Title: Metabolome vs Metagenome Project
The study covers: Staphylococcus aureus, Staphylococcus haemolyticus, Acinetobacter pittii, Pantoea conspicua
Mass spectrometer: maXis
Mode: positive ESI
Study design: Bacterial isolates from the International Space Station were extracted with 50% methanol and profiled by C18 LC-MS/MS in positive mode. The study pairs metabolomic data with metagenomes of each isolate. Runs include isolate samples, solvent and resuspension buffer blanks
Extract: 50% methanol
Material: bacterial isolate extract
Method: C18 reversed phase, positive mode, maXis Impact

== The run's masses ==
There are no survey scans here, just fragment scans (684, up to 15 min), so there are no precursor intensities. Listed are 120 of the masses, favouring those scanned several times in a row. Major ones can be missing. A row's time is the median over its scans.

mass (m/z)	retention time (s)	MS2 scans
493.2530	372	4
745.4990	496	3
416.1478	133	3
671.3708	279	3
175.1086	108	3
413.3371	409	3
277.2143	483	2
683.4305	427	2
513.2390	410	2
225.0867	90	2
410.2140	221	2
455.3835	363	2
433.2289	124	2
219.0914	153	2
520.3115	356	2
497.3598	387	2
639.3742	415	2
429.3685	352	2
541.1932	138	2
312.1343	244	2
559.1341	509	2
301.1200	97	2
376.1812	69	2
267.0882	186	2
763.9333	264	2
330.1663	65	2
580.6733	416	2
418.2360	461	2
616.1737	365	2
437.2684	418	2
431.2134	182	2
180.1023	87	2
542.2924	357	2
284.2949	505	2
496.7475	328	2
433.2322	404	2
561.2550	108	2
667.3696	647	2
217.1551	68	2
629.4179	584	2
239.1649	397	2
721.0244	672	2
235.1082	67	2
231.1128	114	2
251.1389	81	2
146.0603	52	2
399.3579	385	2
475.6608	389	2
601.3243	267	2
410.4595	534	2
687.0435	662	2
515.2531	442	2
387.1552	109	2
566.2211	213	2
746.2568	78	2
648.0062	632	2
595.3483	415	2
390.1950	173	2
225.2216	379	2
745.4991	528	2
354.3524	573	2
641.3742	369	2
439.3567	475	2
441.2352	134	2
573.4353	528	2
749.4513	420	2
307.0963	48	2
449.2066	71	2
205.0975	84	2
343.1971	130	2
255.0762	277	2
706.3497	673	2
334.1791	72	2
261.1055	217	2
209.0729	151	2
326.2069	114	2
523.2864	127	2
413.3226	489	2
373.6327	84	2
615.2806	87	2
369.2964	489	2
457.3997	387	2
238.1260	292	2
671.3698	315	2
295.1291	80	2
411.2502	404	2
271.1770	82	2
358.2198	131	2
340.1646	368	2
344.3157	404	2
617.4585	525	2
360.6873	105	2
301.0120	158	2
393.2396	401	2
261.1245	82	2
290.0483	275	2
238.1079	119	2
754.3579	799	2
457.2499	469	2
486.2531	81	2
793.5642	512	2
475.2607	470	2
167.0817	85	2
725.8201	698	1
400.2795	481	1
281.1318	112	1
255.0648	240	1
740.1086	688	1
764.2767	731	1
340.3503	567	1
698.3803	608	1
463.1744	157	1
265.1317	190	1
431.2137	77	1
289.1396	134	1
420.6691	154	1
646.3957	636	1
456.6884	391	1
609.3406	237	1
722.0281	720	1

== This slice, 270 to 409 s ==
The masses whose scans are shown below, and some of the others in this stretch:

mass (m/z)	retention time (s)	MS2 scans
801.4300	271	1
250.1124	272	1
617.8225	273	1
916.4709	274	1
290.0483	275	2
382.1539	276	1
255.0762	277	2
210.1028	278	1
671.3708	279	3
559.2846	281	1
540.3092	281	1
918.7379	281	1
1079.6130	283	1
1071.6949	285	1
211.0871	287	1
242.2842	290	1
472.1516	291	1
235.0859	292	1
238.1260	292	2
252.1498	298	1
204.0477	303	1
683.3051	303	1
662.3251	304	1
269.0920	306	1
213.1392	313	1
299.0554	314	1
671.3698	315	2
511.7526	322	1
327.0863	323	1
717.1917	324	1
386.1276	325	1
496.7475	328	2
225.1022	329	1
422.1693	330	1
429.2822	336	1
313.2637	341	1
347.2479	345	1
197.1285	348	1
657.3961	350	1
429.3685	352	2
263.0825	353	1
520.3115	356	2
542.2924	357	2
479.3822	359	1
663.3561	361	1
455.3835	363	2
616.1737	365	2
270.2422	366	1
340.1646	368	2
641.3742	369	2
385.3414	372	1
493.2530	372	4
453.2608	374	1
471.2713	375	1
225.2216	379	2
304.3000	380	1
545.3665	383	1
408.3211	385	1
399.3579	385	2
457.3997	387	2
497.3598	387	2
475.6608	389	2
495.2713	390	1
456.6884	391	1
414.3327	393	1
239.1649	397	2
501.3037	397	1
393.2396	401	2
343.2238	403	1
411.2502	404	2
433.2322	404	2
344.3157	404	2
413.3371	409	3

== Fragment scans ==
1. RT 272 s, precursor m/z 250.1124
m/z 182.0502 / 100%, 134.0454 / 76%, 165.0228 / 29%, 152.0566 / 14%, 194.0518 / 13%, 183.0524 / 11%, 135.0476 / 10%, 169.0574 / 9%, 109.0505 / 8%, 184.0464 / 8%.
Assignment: Neutral losses: C5H8 to 182.0502. No formula scored well. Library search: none.

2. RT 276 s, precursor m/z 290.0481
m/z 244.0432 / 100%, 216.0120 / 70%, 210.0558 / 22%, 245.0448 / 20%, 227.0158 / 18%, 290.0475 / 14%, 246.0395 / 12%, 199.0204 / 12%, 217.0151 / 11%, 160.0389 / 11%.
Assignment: C14H12NO4S+; most likely C14H11NO4S as [M+H]+. No structure assigned. Likely class: Naphthalenes.
Candidates for C14H11NO4S [M+H]+, with the chance of each: O=C1C2=C(SCCC(C(=O)O)N2)C(=O)c2ccccc21 (in silico) (0.20) | other (0.80)
Fragment ions: 160.0389 = C9H6NO2+ | 199.0204 = C12H7OS+ (C2H5NO3 lost) | 210.0558 = C13H8NO2+ (CH4O2S lost) | 216.0120 = C11H6NO2S+ (C3H6O2 lost) | 227.0158 = C13H7O2S+ (CH5NO2 lost) | 244.0432 = C13H10NO2S+ (CH2O2 lost) | 290.0475 = precursor

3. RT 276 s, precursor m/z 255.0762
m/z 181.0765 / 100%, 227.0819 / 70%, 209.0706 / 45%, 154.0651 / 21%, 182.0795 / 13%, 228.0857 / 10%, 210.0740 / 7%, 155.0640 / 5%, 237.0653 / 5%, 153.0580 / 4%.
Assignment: C14H11N2O3+; most likely C14H10N2O3 as [M+H]+. No structure assigned.
Candidates for C14H10N2O3 [M+H]+, with the chance of each: 9H-Pyrido(3,4-b)indole-3-carboxylic acid, 1-acetyl-, CC(=O)c1nc(C(=O)O)cc2c1[nH]c1ccccc12 (0.15) | O=C(O)c1cc2c([nH]c3ccccc32)c(C=CO)n1 (in silico) (0.10) | other (0.75)
Fragment ions: 154.0651 = C11H8N+ | 181.0765 = C12H9N2+ (C2H2O3 lost) | 209.0706 = C13H9N2O+ (CH2O2 lost) | 227.0819 = C13H11N2O2+ (CO lost) | 237.0653 = C14H9N2O2+ (H2O lost)

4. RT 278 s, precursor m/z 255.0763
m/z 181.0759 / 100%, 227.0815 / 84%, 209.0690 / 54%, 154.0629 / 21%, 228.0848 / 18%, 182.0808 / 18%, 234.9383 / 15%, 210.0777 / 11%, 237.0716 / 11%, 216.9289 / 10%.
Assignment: C14H11N2O3+; most likely C14H10N2O3 as [M+H]+. No structure assigned.
Fragment ions: 181.0759 = C12H9N2+ (C2H2O3 lost) | 210.0777 = C13H10N2O+• | 227.0815 = C13H11N2O2+ (CO lost)

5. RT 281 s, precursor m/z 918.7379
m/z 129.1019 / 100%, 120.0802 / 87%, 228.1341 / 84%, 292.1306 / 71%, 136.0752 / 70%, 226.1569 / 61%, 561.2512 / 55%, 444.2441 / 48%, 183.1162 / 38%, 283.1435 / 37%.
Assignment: Low-mass fragments fit 120.0802 C8H10N+. No formula scored well. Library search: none.

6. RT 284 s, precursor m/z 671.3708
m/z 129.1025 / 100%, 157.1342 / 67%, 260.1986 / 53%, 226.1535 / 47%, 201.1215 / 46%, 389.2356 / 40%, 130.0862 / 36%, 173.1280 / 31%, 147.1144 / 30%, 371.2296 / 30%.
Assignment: Low-mass fragments fit 157.1342 C8H17N2O+, 129.1025 C6H13N2O+. No formula scored well. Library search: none.

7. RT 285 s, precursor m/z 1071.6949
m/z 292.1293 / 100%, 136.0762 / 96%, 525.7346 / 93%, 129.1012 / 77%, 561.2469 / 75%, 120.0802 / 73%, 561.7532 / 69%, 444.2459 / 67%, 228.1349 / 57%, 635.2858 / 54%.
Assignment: Low-mass fragments fit 136.0762 C8H10NO+, 120.0802 C8H10N+. No formula scored well. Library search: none.

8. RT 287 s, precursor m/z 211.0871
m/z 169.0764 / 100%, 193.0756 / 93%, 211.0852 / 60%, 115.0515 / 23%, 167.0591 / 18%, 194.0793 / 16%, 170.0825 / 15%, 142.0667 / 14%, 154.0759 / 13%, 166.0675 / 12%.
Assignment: C13H11N2O+; most likely C13H10N2O as [M+H]+. No structure assigned. A better scan would help confirm this.
Candidates for C13H10N2O [M+H]+, with the chance of each: 1-acetyl beta carboline, CC(=O)c1nccc2c1[nH]c1ccccc12 (0.23) | other (0.77)
Fragment ions: 167.0591 = C11H7N2+ (C2H4O lost) | 169.0764 = C11H9N2+ (C2H2O lost) | 193.0756 = C13H9N2+ (H2O lost) | 211.0852 = precursor

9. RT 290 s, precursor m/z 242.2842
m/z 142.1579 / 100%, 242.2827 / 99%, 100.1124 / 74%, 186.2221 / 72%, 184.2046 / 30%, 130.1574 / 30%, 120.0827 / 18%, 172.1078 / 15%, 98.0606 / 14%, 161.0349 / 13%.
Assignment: Composition C16H36N+; not identified further. Likely class: Organonitrogen compounds.
Fragment ions: 100.1124 = C6H14N+ | 142.1579 = C9H20N+ | 184.2046 = C12H26N+ (C4H10 lost) | 186.2221 = C12H28N+ (C4H8 lost) | 242.2827 = precursor

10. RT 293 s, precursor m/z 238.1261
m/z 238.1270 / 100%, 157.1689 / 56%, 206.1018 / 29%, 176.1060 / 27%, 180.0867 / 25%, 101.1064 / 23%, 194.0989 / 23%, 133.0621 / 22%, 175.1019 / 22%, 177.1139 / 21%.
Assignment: Tentative composition C13H20NOS+. A better scan would help confirm this.

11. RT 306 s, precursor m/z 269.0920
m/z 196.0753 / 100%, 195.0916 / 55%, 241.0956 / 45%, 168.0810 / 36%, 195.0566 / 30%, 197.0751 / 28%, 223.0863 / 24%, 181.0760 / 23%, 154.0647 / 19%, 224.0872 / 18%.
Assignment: Composition C15H13N2O3+; not identified further.
Fragment ions: 154.0647 = C11H8N+ | 168.0810 = C12H10N+ | 181.0760 = C12H9N2+ (C3H4O3 lost) | 195.0916 = C13H11N2+ (C2H2O3 lost) | 196.0753 = C13H10NO+ (C2H3NO2 lost) | 223.0863 = C14H11N2O+ (CH2O2 lost) | 241.0956 = C14H13N2O2+ (CO lost)

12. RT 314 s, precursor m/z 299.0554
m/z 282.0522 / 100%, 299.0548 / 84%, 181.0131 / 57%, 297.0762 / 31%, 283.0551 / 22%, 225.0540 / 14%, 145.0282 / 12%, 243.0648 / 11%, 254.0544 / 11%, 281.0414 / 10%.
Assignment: C16H11O6+; most likely C16H10O6 as [M+H]+. No structure assigned.
Candidates for C16H10O6 [M+H]+, with the chance of each: Irisone B, O=c1c(-c2ccccc2O)coc2cc3c(c(O)c12)OCO3 (0.36) | other (0.64)
Fragment ions: 145.0282 = C9H5O2+ | 181.0131 = C8H5O5+ | 225.0540 = C14H9O3+ (C2H2O3 lost) | 243.0648 = C14H11O4+ (C2O2 lost) | 282.0522 = C16H10O5+• | 299.0548 = precursor

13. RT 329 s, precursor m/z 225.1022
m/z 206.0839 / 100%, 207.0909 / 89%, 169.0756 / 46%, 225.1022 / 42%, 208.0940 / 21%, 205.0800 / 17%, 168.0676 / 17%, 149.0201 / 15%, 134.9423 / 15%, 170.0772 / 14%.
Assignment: Composition C14H13N2O+; not identified further.
Fragment ions: 168.0676 = C11H8N2+• | 169.0756 = C11H9N2+ (C3H4O lost) | 206.0839 = C14H10N2+• | 207.0909 = C14H11N2+ (H2O lost) | 225.1022 = precursor

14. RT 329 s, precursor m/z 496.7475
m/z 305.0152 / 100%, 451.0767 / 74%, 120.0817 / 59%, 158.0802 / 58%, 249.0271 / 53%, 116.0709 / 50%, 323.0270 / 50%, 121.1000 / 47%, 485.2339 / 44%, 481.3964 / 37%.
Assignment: Low-mass fragments fit 116.0709 C5H10NO2+. No formula scored well. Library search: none.

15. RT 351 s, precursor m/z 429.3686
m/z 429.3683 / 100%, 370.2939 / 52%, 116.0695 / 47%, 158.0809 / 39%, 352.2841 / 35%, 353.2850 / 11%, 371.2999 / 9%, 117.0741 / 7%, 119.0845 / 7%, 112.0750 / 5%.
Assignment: Tentative composition C24H49N2O4+. Likely class: Carboxylic acids and derivatives.
Fragment ions: 112.0750 = C6H10NO+ | 116.0695 = C5H10NO2+ | 119.0845 = C9H11+ | 158.0809 = C7H12NO3+ | 352.2841 = C21H38NO3+ | 370.2939 = C21H40NO4+ (C3H9N lost) | 429.3683 = precursor

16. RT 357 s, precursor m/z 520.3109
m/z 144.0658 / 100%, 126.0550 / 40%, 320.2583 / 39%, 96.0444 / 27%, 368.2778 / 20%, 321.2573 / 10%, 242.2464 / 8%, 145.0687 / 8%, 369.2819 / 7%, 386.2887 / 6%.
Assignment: C25H46NO10+; most likely C25H45NO10 as [M+H]+. No structure assigned.
Fragment ions: 96.0444 = C5H6NO+ | 126.0550 = C6H8NO2+ | 144.0658 = C6H10NO3+ | 242.2464 = C15H32NO+ | 320.2583 = C20H34NO2+ | 321.2573 = C24H33+ | 368.2778 = C21H38NO4+ | 386.2887 = C21H40NO5+

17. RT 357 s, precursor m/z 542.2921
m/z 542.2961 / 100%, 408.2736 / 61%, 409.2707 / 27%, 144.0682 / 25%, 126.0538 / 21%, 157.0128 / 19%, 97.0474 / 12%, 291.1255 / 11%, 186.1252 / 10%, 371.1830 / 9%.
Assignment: Appears at about the same time as scan 16, and the two masses fit one molecule, C25H45NO10, as [M+H]+ there and [M+Na]+ here. The ion is then C25H45NNaO10+.
Fragment ions: 126.0538 = C6H8NO2+ | 157.0128 = C6H5O5+ | 186.1252 = C11H17NNa+ | 291.1255 = C19H17NO2+• | 371.1830 = C22H27O5+ | 542.2961 = precursor

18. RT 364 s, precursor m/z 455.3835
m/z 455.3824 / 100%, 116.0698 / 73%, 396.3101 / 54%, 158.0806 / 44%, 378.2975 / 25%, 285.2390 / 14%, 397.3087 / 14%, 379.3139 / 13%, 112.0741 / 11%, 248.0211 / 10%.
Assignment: Tentative composition C26H51N2O4+. A better scan would help confirm this.
Fragment ions: 116.0698 = C5H10NO2+ | 158.0806 = C7H12NO3+ | 378.2975 = C23H40NO3+ | 396.3101 = C23H42NO4+ (C3H9N lost) | 455.3824 = precursor

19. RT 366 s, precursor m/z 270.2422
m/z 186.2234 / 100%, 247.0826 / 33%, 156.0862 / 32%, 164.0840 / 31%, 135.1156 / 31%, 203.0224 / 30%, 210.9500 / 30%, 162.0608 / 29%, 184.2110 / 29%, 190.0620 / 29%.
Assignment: Tentative composition C16H32NO2+.

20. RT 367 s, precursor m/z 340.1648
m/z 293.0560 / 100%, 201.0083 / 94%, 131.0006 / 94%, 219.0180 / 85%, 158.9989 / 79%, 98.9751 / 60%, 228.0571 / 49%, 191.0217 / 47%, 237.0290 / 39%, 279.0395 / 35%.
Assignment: Probably not a sample metabolite as such: calcium adduct ion, CaC12H30NO7+.

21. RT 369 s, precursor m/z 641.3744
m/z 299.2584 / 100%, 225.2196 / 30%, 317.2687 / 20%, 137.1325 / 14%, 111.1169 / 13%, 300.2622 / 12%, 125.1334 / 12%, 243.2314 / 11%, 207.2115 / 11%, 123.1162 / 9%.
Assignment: Tentative composition C30H57O14+.
Fragment ions: 111.1169 = C8H15+ | 123.1162 = C9H15+ | 137.1325 = C10H17+ | 207.2115 = C15H27+ | 225.2196 = C15H29O+ | 243.2314 = C15H31O2+ | 299.2584 = C18H35O3+ | 317.2687 = C18H37O4+

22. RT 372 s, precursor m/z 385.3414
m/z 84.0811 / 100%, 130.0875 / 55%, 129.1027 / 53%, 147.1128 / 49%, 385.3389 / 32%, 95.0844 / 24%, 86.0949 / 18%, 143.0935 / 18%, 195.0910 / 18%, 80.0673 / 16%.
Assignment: Tentatively Lys-C16:0, CCCCCCCCCCCCCCCC(=O)NC(CCCCN)C(=O)O or a related isomer (C22H44N2O3, [M+H]+).

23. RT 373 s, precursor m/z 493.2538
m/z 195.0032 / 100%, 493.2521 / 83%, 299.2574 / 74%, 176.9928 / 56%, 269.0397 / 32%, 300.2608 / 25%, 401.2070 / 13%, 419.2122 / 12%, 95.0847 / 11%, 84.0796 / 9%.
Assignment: Probably LPG 15:0, C21H43O9P, as [M+Na]+.
Fragment ions: 95.0847 = C7H11+ | 176.9928 = C3H7NaO5P+ | 195.0032 = C3H9NaO6P+ | 269.0397 = C6H15NaO8P+ | 299.2574 = C18H35O3+ | 493.2521 = precursor

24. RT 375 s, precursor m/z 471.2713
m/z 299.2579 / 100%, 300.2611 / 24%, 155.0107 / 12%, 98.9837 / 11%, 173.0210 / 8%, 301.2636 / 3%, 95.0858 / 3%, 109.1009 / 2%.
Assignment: Appears at about the same time as scan 23, and together they fit one molecule, C21H43O9P, as [M+Na]+ there and [M+H]+ here. Lipid LPG 15:0 (C21H43O9P, [M+H]+); chains and positions are not fixed.
Fragment ions: 98.9837 = H4O4P+ | 155.0107 = C3H8O5P+ | 173.0210 = C3H10O6P+ | 299.2579 = C18H35O3+

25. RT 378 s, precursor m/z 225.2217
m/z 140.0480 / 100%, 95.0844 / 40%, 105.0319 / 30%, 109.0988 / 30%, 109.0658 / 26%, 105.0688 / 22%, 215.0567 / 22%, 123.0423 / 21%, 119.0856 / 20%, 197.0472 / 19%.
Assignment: Tentative composition C15H29O+. This spectrum alone may not be enough to confirm it.

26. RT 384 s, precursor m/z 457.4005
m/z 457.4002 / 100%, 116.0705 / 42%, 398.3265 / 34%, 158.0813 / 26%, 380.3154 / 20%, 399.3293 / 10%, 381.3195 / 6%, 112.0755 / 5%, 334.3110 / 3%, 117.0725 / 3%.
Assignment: Neutral losses: C3H9N to 398.3265. Tentative formulas, best first: C26H53N2O4+ 0.67. Top candidate: [M+H]+ of C26H52N2O4. Under C26H53N2O4+: assigned product ions: 398.3265 C23H44NO4+, 380.3154 C23H42NO3+, 158.0813 C7H12NO3+, 116.0705 C5H10NO2+, 112.0755 C6H10NO+. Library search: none.

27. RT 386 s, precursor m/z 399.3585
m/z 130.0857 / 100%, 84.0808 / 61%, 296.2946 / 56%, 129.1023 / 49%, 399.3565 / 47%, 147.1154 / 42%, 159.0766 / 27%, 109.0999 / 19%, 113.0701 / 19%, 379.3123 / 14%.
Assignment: C23H47N2O3+; most likely C23H46N2O3 as [M+H]+. No structure assigned. Likely class: Carboxylic acids and derivatives.
Fragment ions: 84.0808 = C5H10N+ | 113.0701 = C5H9N2O+ | 129.1023 = C6H13N2O+ | 130.0857 = C6H12NO2+ | 159.0766 = C6H11N2O3+ | 296.2946 = C19H38NO+ | 399.3565 = precursor

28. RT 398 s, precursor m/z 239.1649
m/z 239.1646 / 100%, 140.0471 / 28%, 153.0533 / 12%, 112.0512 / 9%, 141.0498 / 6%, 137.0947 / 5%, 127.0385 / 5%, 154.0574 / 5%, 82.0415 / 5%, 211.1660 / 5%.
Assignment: Tentative composition C14H23O3+.

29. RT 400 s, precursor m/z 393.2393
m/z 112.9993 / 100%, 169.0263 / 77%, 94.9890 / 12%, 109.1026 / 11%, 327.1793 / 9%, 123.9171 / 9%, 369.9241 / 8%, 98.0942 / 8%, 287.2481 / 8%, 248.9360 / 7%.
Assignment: Tentative composition C19H38O6P+.
Candidates for C19H37O6P [M+H]+, with the chance of each: CPA(16:0/0:0), CCCCCCCCCCCCCCCC(=O)OCC1COP(=O)(O)O1 (0.21) | other (0.79)
Fragment ions: 94.9890 = CH4O3P+ | 112.9993 = CH6O4P+ | 169.0263 = C4H10O5P+

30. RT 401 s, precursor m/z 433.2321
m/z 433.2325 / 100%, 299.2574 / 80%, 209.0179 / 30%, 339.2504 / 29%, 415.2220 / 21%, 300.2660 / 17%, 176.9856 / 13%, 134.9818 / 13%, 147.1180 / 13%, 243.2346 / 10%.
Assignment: Tentative composition C19H39NaO7P+. This ion alone may not settle the call.
Fragment ions: 134.9818 = CH5NaO4P+ | 209.0179 = C4H11NaO6P+ | 299.2574 = C18H35O3+ | 339.2504 = C18H36NaO4+ (CH3O3P lost) | 415.2220 = C19H37NaO6P+ (H2O lost) | 433.2325 = precursor

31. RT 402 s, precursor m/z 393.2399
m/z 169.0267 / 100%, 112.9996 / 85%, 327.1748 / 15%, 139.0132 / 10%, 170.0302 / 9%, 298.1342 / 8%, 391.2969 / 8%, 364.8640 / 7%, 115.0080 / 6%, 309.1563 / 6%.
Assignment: Tentative composition C19H38O6P+.
Candidates for C19H37O6P [M+H]+, with the chance of each: CPA(16:0/0:0), CCCCCCCCCCCCCCCC(=O)OCC1COP(=O)(O)O1 (0.31) | other (0.69)
Fragment ions: 112.9996 = CH6O4P+ | 169.0267 = C4H10O5P+

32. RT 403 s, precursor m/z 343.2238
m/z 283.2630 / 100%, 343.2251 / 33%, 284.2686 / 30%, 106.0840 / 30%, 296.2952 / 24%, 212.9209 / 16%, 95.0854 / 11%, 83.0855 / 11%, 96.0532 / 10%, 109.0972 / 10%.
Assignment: Low-mass fragments fit 95.0854 C7H11+, 83.0855 C6H11+. No formula scored well. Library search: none.

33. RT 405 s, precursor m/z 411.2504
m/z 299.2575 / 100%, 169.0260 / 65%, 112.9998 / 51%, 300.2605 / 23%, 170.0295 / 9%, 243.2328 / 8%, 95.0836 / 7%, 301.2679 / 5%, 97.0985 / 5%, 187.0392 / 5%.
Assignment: Tentative composition C19H40O7P+.
Fragment ions: 112.9998 = CH6O4P+ | 169.0260 = C4H10O5P+ | 243.2328 = C15H31O2+ | 299.2575 = C18H35O3+

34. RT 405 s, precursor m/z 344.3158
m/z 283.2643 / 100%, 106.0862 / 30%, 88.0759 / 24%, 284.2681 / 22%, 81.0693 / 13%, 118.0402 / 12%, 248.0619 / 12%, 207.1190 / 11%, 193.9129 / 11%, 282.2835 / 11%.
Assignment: C20H42NO3+; most likely C20H41NO3 as [M+H]+. No structure assigned. Likely class: Fatty Acyls.
Candidates for C20H41NO3 [M+H]+, with the chance of each: N,N-bis(2-hydroxyethyl)hexadecanamide, CCCCCCCCCCCCCCCC(=O)N(CCO)CCO (0.43) | other (0.57)
Fragment ions: 81.0693 = C6H9+ | 88.0759 = C4H10NO+ | 106.0862 = C4H12NO2+ | 283.2643 = C18H35O2+ (C2H7NO lost)

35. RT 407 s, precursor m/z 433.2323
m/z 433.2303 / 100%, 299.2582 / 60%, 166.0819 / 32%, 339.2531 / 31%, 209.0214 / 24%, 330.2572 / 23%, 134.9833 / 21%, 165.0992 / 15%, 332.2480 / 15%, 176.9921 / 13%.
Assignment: Tentative composition C19H39NaO7P+. This ion alone may not settle the call.

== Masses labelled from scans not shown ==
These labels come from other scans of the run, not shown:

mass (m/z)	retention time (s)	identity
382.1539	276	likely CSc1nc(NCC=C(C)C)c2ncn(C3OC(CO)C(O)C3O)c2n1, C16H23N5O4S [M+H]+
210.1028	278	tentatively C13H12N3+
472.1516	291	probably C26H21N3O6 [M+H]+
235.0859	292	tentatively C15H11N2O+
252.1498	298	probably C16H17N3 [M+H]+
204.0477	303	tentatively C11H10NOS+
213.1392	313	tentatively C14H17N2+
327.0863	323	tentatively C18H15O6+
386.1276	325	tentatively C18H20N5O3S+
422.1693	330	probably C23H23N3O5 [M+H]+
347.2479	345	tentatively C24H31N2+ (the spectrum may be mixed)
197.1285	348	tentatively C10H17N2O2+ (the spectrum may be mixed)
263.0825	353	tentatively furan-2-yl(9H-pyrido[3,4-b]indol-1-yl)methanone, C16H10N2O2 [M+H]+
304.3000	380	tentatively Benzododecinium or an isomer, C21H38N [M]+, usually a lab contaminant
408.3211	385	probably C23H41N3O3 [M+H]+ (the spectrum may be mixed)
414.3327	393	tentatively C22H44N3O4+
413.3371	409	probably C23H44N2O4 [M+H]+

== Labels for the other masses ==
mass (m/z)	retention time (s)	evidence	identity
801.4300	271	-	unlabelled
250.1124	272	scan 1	unlabelled
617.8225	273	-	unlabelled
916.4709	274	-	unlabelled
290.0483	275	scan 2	probably C14H11NO4S [M+H]+
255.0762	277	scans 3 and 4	probably C14H10N2O3 [M+H]+
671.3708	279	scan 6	unlabelled
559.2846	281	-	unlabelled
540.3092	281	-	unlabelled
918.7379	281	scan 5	unlabelled
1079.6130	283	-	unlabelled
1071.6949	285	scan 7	unlabelled
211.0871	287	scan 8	probably C13H10N2O [M+H]+
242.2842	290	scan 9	C16H36N+
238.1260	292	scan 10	tentatively C13H20NOS+
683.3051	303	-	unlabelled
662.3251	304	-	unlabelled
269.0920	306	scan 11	C15H13N2O3+
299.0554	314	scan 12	probably C16H10O6 [M+H]+
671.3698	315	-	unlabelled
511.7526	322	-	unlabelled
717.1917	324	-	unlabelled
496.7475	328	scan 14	unlabelled
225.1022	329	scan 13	C14H13N2O+
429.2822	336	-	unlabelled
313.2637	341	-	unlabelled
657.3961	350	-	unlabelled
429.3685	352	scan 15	tentatively C24H49N2O4+
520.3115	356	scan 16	probably C25H45NO10 [M+H]+
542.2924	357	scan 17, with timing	probably [M+Na]+ of the molecule that gives 520.3115 (C25H45NO10)
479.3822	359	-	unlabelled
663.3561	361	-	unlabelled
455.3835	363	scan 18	tentatively C26H51N2O4+
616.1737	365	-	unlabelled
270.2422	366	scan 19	tentatively C16H32NO2+
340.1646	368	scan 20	probably a calcium adduct ion
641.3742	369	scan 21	tentatively C30H57O14+
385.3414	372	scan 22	tentatively Lys-C16:0 or an isomer, C22H44N2O3 [M+H]+
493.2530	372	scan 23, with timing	probably [M+Na]+ of the molecule that gives 471.2713 (LPG 15:0)
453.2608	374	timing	probably [M+H-H2O]+ of the molecule that gives 471.2713 (LPG 15:0)
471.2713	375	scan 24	LPG 15:0, C21H43O9P [M+H]+
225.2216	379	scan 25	tentatively C15H29O+
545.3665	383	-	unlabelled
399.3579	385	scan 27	probably C23H46N2O3 [M+H]+
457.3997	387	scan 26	unlabelled
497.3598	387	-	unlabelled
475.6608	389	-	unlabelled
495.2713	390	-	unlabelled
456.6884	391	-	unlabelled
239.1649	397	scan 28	tentatively C14H23O3+
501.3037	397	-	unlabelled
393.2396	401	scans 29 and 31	tentatively C19H38O6P+
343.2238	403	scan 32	unlabelled
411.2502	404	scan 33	tentatively C19H40O7P+
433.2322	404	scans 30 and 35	tentatively C19H39NaO7P+
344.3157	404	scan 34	probably C20H41NO3 [M+H]+

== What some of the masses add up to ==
- At 356 s, 2 masses probably come from one molecule, C25H45NO10: 520.3115 [M+H]+ and 542.2924 [M+Na]+.
- At 375 s, 3 masses probably come from one molecule, LPG 15:0 (C21H43O9P): 471.2713 [M+H]+, 493.2530 [M+Na]+ and 453.2608 [M+H-H2O]+.